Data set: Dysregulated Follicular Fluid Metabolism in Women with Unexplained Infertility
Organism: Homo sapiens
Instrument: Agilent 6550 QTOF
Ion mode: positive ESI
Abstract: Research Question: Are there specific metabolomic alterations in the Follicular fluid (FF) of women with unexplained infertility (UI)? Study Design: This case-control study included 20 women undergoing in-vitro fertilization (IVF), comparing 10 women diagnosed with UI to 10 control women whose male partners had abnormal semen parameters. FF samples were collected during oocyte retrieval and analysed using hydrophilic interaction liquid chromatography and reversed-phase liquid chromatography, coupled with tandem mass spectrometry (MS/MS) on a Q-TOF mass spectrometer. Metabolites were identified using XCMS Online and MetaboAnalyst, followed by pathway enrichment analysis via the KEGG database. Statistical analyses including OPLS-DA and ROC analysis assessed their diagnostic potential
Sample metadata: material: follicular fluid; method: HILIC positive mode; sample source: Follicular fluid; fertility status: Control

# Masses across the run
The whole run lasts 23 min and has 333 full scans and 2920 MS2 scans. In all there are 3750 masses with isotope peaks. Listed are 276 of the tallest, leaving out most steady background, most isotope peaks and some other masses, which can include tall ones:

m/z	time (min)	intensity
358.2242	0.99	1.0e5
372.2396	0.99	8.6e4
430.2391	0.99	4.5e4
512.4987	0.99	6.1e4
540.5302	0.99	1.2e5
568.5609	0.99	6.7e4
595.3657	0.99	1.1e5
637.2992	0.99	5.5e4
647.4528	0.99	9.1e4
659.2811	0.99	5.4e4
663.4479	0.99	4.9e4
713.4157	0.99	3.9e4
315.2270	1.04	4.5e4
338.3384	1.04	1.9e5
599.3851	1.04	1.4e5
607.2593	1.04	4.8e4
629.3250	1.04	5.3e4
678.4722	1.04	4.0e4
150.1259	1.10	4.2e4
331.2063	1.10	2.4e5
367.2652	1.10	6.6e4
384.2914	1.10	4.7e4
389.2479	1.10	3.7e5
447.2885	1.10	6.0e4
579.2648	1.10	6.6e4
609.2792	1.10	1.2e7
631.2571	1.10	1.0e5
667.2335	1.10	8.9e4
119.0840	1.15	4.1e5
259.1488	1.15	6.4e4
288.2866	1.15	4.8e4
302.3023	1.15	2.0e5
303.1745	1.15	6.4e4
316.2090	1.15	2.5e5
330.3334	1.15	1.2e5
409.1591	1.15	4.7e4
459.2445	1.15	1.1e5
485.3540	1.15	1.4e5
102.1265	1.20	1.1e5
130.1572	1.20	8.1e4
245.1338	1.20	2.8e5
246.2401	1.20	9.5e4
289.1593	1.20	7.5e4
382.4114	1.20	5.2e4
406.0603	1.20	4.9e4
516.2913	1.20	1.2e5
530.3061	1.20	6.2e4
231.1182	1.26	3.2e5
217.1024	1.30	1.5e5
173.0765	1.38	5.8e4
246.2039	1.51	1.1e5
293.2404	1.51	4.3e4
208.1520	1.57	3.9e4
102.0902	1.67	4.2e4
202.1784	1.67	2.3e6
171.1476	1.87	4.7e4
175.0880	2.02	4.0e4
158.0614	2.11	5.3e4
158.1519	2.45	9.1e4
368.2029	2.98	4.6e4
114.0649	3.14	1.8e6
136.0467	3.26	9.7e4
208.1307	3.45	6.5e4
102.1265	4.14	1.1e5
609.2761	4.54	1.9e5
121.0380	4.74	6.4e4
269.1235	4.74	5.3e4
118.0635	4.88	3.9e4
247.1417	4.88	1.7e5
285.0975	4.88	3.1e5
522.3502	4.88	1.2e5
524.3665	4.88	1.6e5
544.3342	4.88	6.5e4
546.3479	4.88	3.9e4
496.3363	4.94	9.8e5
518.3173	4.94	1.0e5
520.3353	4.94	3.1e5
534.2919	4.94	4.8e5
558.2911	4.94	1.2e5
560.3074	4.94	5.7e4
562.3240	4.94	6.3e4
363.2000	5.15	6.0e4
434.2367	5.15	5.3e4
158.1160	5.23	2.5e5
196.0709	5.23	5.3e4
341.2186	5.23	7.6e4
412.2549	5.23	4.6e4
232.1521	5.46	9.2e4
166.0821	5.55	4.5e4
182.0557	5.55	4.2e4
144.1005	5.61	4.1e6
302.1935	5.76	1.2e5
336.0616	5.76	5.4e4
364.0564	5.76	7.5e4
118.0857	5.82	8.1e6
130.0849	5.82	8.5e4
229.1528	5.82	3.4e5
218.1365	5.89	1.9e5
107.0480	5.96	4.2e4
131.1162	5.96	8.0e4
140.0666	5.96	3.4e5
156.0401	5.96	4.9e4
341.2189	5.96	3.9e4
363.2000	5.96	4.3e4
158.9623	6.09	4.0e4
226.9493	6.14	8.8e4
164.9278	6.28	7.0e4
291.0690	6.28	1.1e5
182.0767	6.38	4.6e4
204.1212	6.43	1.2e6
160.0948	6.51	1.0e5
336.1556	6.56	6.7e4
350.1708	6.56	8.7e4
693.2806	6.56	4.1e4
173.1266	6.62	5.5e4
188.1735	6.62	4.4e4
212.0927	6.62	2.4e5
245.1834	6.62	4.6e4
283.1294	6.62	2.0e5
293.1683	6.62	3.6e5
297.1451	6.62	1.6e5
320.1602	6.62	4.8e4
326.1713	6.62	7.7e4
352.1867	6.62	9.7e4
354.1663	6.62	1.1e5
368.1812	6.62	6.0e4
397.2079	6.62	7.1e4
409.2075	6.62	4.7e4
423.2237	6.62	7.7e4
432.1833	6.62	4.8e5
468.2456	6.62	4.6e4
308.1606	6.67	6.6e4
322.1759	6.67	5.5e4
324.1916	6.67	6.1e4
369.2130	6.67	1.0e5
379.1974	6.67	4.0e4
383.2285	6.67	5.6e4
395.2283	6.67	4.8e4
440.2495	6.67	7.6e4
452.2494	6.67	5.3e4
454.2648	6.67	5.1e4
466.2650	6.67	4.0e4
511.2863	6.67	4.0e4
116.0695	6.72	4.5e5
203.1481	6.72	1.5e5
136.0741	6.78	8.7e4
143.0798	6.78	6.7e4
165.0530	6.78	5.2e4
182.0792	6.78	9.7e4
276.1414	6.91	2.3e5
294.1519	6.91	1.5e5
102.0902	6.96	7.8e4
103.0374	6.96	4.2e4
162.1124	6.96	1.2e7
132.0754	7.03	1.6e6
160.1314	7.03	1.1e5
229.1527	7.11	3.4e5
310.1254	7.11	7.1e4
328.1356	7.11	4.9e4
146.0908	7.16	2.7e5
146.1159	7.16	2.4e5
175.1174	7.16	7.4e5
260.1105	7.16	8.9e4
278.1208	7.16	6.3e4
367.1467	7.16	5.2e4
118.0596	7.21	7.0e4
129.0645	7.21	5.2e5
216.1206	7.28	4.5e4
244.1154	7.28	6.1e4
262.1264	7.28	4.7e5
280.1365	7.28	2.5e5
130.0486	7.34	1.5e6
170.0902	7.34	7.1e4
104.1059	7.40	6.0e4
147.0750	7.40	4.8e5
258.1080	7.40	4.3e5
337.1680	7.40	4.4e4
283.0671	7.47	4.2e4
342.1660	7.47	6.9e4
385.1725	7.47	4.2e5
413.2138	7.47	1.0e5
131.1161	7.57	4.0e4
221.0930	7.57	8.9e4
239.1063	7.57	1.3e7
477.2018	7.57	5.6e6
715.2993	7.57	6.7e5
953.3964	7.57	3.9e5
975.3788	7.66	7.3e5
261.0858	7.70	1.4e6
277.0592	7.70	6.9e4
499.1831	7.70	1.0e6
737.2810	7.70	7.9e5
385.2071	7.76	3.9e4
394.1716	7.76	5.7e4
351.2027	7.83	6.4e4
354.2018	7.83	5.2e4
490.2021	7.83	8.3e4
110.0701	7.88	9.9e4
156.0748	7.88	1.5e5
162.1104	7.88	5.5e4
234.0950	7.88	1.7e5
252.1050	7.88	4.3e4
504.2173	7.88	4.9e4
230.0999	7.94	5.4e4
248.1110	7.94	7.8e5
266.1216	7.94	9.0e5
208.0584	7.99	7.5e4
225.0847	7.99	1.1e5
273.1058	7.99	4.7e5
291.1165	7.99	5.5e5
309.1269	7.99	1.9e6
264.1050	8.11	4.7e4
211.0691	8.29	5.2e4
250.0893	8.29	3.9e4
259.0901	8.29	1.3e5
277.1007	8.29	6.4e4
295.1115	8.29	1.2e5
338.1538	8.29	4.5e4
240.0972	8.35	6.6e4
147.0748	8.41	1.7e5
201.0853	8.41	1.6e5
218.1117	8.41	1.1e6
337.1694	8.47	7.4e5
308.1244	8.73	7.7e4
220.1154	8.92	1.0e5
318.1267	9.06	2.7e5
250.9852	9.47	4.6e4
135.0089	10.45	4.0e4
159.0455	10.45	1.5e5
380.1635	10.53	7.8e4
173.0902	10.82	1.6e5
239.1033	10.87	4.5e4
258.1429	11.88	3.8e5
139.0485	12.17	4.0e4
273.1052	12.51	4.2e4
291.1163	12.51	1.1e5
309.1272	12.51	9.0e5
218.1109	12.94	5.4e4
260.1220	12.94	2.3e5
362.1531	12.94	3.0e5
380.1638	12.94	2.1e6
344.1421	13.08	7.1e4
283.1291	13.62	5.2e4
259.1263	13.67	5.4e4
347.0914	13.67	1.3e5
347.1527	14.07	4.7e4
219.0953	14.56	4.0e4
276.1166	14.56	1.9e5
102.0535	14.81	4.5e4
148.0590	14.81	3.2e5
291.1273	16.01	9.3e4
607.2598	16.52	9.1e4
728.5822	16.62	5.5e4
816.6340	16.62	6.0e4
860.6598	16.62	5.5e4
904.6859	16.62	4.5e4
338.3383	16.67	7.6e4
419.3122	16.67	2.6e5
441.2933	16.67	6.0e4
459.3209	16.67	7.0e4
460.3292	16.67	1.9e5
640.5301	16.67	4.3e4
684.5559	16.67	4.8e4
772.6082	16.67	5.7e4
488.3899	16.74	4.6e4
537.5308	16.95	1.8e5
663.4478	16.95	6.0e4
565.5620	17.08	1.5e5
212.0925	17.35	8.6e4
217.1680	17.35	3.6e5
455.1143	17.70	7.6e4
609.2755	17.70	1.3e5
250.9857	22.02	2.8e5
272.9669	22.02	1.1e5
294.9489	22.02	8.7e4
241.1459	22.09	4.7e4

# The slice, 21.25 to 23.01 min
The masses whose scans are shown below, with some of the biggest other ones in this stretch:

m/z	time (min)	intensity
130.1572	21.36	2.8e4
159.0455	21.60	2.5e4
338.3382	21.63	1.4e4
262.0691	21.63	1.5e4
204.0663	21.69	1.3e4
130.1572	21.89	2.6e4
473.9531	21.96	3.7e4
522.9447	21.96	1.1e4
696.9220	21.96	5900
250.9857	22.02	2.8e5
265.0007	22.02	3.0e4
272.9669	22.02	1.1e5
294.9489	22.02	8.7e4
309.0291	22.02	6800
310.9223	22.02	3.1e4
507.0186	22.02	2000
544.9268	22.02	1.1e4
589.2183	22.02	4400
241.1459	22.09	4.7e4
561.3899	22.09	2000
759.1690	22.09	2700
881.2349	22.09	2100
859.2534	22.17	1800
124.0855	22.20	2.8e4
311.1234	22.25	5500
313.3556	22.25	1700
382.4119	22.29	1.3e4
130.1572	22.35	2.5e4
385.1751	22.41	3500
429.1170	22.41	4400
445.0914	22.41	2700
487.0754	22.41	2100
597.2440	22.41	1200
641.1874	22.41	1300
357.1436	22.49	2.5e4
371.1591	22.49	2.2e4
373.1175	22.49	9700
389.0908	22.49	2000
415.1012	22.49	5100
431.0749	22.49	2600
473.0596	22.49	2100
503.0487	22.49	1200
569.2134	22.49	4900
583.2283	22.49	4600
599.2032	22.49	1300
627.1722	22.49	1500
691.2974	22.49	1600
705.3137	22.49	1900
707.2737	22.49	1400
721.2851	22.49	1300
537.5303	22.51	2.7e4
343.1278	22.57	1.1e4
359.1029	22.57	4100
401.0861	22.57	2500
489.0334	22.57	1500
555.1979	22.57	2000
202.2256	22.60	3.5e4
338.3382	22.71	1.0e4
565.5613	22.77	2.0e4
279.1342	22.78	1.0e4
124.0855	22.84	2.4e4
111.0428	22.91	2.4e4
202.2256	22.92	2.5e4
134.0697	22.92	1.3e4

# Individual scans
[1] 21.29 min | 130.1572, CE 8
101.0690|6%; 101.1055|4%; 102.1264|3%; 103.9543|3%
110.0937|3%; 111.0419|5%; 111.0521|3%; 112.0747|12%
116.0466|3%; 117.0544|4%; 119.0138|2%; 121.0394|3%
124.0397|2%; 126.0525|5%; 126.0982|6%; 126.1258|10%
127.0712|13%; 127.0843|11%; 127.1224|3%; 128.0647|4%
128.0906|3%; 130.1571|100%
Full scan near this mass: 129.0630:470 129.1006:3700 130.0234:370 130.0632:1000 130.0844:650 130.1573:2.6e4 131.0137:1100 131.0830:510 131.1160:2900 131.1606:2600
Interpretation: Losses from the precursor: C2H4 to 102.1264. Fragments with one fitting formula: 102.1264 C6H16N+. No confident formula. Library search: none.

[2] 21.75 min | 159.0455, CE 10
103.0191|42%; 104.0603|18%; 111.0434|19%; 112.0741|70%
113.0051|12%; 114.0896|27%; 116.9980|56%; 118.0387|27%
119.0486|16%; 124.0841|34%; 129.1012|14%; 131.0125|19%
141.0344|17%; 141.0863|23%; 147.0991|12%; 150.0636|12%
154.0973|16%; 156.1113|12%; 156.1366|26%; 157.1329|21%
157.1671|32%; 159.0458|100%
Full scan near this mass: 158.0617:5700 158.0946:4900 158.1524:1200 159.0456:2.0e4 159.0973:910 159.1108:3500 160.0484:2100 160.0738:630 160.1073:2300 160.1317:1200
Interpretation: Losses from the precursor: H2O to 141.0344, C3H6 to 116.9980, CH4S to 111.0434. Fragments with one fitting formula: 111.0434 C6H7O2+. No confident formula. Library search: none.

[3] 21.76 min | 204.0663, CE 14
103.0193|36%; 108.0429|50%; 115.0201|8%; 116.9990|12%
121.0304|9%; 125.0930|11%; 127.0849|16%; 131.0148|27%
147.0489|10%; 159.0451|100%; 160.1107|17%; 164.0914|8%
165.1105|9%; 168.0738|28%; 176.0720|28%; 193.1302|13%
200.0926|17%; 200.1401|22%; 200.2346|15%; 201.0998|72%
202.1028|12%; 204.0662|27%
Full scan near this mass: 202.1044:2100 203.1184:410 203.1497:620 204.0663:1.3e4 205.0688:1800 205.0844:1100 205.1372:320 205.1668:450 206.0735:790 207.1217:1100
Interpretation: Losses from the precursor: CO to 176.0720, CH3NO to 159.0451. No confident formula. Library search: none.

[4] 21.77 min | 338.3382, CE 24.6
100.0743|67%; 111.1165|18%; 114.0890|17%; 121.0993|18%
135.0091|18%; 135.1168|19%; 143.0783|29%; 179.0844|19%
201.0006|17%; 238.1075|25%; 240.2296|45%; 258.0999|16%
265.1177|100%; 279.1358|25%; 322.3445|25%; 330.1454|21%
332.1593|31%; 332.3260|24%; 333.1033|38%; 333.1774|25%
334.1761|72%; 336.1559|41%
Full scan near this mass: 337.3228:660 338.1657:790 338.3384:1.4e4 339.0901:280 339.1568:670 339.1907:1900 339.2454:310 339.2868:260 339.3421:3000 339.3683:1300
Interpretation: Best ion formula, uncertain: C22H44NO+. A better scan would help confirm this. Some main peaks are unassigned, so the spectrum may be mixed.

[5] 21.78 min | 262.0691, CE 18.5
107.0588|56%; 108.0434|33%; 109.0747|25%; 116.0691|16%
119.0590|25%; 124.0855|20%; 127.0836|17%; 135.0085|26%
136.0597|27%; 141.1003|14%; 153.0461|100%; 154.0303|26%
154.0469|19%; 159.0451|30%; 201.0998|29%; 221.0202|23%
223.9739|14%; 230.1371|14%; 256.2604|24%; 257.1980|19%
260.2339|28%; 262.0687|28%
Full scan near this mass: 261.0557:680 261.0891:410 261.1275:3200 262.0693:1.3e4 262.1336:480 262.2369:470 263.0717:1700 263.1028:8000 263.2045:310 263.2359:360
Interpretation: Fragments with one fitting formula: 124.0855 C6H10N3+, 119.0590 C7H7N2+, 109.0747 C6H9N2+, 107.0588 C6H7N2+. No confident formula. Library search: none.

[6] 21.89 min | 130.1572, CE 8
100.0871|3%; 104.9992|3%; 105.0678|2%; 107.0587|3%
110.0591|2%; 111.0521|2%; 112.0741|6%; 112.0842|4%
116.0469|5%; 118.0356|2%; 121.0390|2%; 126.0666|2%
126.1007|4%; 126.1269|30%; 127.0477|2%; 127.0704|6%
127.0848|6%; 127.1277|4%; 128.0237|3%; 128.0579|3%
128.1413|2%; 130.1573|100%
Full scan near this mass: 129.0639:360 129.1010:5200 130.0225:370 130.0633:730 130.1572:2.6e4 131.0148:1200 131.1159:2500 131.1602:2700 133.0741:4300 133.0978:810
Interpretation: No confident formula. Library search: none.

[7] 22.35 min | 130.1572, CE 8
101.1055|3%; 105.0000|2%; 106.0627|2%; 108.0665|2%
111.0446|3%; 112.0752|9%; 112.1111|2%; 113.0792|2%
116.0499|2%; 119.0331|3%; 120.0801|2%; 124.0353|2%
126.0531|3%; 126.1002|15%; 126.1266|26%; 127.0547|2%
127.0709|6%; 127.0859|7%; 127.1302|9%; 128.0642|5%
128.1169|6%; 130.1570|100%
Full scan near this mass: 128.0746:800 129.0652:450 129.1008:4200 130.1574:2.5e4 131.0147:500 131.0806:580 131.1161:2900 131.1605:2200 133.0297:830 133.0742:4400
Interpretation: No confident formula. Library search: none.

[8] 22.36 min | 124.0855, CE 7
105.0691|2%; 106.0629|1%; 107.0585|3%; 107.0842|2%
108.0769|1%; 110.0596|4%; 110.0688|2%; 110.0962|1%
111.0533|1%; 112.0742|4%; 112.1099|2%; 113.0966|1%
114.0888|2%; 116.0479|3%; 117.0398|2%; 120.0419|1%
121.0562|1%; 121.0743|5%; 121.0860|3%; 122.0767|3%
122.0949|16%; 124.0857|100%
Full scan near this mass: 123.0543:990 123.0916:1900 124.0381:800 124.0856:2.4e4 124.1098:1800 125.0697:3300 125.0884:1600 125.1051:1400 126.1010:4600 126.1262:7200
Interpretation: Best ion formula, uncertain: C6H10N3+. This spectrum alone may not be enough to confirm it.

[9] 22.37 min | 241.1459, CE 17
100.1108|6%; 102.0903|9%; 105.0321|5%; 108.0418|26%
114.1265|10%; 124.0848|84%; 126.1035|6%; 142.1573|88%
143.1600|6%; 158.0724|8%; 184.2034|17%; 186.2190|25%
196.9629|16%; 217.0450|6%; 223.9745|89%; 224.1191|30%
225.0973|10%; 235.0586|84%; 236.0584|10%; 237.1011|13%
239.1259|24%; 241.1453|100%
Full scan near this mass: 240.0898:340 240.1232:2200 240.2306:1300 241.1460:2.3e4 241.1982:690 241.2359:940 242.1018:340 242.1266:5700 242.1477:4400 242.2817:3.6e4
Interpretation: Losses from the precursor: NH3 to 224.1191. Fragments with one fitting formula: 114.1265 C7H16N+, 100.1108 C6H14N+. No confident formula. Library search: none.

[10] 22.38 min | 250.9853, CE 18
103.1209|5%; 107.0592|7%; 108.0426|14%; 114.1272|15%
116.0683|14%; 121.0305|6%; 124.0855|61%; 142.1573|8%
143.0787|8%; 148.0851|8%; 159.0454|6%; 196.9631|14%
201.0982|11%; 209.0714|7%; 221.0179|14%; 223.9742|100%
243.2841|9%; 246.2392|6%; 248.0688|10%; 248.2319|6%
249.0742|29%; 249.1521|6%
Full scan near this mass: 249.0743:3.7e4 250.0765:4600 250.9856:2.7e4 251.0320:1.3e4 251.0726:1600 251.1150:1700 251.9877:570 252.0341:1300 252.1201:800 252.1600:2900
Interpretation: Losses from the precursor: HCN to 223.9742. No confident formula. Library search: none.

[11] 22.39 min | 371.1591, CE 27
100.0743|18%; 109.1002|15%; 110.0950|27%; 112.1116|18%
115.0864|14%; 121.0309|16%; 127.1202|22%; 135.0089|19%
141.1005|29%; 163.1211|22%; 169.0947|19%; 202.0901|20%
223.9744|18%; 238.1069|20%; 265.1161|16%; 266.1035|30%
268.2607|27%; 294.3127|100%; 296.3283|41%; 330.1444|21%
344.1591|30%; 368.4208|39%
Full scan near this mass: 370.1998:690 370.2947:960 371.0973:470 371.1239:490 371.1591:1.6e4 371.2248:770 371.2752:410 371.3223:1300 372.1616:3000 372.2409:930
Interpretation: Fragments with one fitting formula: 163.1211 C10H15N2+, 115.0864 C5H11N2O+, 112.1116 C7H14N+, 110.0950 C7H12N+, 109.1002 C8H13+. No confident formula. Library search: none.

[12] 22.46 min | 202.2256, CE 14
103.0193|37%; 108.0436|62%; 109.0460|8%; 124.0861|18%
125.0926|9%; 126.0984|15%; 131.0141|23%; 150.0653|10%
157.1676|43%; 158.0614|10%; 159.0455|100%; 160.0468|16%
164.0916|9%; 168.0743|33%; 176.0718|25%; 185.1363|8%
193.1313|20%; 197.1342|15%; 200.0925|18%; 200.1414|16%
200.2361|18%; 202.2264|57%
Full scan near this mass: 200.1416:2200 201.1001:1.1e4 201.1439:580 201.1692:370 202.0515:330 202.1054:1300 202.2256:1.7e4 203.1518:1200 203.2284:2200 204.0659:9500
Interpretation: Losses from the precursor: C2H7N to 157.1676. No confident formula. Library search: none.

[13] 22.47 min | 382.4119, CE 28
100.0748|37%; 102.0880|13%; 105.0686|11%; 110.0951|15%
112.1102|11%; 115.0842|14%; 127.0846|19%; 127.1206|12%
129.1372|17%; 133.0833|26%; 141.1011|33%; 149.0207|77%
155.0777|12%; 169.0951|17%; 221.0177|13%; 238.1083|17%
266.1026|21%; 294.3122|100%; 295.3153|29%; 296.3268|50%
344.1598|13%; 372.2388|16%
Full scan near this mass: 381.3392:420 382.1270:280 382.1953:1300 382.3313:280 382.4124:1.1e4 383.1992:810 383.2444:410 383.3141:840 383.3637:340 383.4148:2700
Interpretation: Fragments with one fitting formula: 129.1372 C7H17N2+, 112.1102 C7H14N+, 110.0951 C7H12N+, 105.0686 C8H9+. No confident formula. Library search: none.

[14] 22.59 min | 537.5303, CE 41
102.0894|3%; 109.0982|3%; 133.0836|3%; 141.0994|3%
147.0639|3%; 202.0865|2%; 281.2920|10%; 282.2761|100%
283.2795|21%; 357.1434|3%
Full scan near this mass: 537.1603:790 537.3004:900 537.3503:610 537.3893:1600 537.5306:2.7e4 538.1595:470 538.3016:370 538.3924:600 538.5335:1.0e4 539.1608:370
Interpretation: Tentatively N-[2-(hexadecanoylamino)ethyl]hexadecanamide, CCCCCCCCCCCCCCCC(=O)NCCNC(=O)CCCCCCCCCCCCCCC or a related isomer (C34H68N2O2, [M+H]+). Estimated probability 0.61. Likely class: Fatty Acyls. A better scan would help confirm this.
Peak formulas, by exact mass:
281.2920: C18H37N2+
282.2761: C18H36NO+

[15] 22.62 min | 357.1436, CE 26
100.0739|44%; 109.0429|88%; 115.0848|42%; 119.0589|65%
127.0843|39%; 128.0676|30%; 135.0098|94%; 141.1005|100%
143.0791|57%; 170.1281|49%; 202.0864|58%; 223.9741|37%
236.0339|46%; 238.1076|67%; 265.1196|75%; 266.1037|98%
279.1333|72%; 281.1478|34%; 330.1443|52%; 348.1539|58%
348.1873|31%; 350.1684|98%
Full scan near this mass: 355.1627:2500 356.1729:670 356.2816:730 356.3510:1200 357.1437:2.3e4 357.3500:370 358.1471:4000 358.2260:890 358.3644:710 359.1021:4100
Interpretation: Fragments with one fitting formula: 119.0589 C7H7N2+, 115.0848 C5H11N2O+. No confident formula. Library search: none.

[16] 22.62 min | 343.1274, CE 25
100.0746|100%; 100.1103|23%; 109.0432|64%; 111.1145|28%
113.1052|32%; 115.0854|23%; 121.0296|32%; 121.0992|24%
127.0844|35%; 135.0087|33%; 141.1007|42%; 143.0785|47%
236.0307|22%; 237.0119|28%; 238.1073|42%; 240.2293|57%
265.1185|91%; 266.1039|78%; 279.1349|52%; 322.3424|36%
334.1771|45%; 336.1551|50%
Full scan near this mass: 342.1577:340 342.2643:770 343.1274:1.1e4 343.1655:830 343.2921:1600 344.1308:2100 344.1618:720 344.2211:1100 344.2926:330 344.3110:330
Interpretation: Fragments with one fitting formula: 121.0992 C9H13+, 115.0854 C5H11N2O+, 100.1103 C6H14N+. No confident formula. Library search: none.

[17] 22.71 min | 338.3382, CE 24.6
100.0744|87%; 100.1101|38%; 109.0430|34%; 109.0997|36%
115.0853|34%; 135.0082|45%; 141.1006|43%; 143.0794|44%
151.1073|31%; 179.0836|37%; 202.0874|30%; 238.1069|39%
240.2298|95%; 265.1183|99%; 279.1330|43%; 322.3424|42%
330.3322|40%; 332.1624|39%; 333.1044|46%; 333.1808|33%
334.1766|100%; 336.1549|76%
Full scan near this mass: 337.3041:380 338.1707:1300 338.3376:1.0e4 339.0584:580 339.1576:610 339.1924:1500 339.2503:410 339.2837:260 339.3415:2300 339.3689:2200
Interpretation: Composition C22H44NO+; not identified further. A better scan would help confirm this. Some main peaks are unassigned, so the spectrum may be mixed.

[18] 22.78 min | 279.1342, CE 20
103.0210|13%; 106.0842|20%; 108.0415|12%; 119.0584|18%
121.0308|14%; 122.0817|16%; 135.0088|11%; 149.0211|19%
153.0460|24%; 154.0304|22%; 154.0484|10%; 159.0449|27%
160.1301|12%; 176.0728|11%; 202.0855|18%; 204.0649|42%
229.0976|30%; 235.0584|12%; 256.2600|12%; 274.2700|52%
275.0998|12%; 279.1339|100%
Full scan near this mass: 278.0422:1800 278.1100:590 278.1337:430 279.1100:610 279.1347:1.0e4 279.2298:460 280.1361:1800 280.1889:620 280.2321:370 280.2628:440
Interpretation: Fragments with one fitting formula: 119.0584 C7H7N2+. No confident formula. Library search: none.

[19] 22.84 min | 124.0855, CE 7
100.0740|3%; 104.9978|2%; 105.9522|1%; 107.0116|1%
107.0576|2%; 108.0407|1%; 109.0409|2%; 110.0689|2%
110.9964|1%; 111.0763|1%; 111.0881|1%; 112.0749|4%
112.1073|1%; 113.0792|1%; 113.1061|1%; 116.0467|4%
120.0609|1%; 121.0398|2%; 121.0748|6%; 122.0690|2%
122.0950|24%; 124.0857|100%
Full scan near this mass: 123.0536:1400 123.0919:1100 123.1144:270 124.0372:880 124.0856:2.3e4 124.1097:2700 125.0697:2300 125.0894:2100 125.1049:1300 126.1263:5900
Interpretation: No confident formula. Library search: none.

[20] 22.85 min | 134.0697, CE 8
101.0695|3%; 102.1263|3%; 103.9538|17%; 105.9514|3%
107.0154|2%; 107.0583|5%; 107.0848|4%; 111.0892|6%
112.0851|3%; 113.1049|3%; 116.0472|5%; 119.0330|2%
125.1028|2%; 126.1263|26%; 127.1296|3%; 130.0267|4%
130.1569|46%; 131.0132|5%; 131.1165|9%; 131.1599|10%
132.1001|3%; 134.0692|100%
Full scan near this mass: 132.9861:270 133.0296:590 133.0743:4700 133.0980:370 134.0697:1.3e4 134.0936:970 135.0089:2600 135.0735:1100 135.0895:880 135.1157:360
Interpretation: Losses from the precursor: HCN to 107.0583. No confident formula. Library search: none.

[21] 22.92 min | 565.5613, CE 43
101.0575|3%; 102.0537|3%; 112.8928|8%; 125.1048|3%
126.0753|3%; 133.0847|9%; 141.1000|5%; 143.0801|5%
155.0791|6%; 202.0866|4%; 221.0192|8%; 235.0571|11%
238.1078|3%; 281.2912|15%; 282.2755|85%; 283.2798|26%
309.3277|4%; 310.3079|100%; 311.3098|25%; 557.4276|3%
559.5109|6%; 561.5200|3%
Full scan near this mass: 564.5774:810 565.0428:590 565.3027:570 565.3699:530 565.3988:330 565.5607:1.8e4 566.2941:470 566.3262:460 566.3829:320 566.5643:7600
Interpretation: Tentatively N-[2-(hexadecanoylamino)ethyl]octadecanamide, CCCCCCCCCCCCCCCCCC(=O)NCCNC(=O)CCCCCCCCCCCCCCC or a related isomer (C36H72N2O2, [M+H]+). Estimated probability 0.64. Likely class: Fatty Acyls.
Peak formulas, by exact mass:
143.0801: C6H11N2O2+
281.2912: C18H37N2+
282.2755: C18H36NO+
310.3079: C20H40NO+

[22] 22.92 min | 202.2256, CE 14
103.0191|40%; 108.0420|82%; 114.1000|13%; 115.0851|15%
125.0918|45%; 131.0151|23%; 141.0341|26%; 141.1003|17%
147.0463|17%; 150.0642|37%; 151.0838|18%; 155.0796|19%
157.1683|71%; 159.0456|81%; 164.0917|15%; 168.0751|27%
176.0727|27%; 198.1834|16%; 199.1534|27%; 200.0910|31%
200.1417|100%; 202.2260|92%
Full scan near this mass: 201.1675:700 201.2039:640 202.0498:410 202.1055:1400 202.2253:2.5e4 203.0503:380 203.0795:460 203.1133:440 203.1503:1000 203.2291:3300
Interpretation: Losses from the precursor: C2H7N to 157.1683. Fragments with one fitting formula: 157.1683 C9H21N2+. No confident formula. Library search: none.

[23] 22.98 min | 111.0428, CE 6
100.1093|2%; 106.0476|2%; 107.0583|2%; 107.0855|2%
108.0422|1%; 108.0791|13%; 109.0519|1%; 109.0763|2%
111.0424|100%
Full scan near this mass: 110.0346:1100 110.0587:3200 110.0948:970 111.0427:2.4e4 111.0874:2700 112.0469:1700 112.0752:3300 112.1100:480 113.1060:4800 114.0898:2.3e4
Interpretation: No confident formula. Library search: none.

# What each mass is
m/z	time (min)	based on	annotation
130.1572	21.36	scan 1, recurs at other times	no label (perhaps background, or a peak's tail)
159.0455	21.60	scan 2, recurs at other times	no label (perhaps background, or a peak's tail)
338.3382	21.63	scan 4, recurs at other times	tentatively C22H44NO+ (the spectrum may be mixed) (perhaps background, or a peak's tail)
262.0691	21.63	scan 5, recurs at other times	no label (perhaps background, or a peak's tail)
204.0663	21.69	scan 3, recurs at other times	no label (perhaps background, or a peak's tail)
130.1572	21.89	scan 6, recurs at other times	no label (perhaps background, or a peak's tail)
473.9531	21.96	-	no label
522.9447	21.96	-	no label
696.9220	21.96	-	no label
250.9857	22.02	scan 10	no label
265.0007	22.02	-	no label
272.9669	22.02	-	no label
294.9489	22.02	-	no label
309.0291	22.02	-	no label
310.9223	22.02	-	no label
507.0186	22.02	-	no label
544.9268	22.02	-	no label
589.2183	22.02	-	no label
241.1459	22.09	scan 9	no label
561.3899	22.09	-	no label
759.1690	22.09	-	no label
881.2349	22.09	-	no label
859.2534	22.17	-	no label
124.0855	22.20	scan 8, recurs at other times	tentatively C6H10N3+ (perhaps background, or a peak's tail)
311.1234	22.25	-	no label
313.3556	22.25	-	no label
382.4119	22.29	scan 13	no label
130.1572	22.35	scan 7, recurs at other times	no label (perhaps background, or a peak's tail)
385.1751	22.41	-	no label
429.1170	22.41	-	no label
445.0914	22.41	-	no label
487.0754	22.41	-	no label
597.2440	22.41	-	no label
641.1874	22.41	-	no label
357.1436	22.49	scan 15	no label
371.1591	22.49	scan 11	no label
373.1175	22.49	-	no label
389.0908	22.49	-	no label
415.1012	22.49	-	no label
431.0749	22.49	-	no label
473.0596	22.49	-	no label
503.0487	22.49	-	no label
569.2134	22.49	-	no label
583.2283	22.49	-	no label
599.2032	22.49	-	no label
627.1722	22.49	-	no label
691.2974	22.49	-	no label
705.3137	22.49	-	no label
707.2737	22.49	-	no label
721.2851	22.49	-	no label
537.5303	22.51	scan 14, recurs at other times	tentatively N-[2-(hexadecanoylamino)ethyl]hexadecanamide or an isomer, C34H68N2O2 [M+H]+, usually a lab contaminant (perhaps background, or a peak's tail)
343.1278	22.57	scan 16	no label
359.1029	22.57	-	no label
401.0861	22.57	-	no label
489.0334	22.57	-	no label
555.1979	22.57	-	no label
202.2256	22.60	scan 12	no label
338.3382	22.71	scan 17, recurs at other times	probably C22H44NO+ (the spectrum may be mixed) (perhaps background, or a peak's tail)
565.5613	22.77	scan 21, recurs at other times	tentatively N-[2-(hexadecanoylamino)ethyl]octadecanamide or an isomer, C36H72N2O2 [M+H]+, usually a lab contaminant (perhaps background, or a peak's tail)
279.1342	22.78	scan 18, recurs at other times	no label (perhaps background, or a peak's tail)
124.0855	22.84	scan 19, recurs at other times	no label (perhaps background, or a peak's tail)
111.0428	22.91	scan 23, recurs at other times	no label (perhaps background, or a peak's tail)
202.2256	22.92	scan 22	no label
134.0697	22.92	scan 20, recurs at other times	no label (perhaps background, or a peak's tail)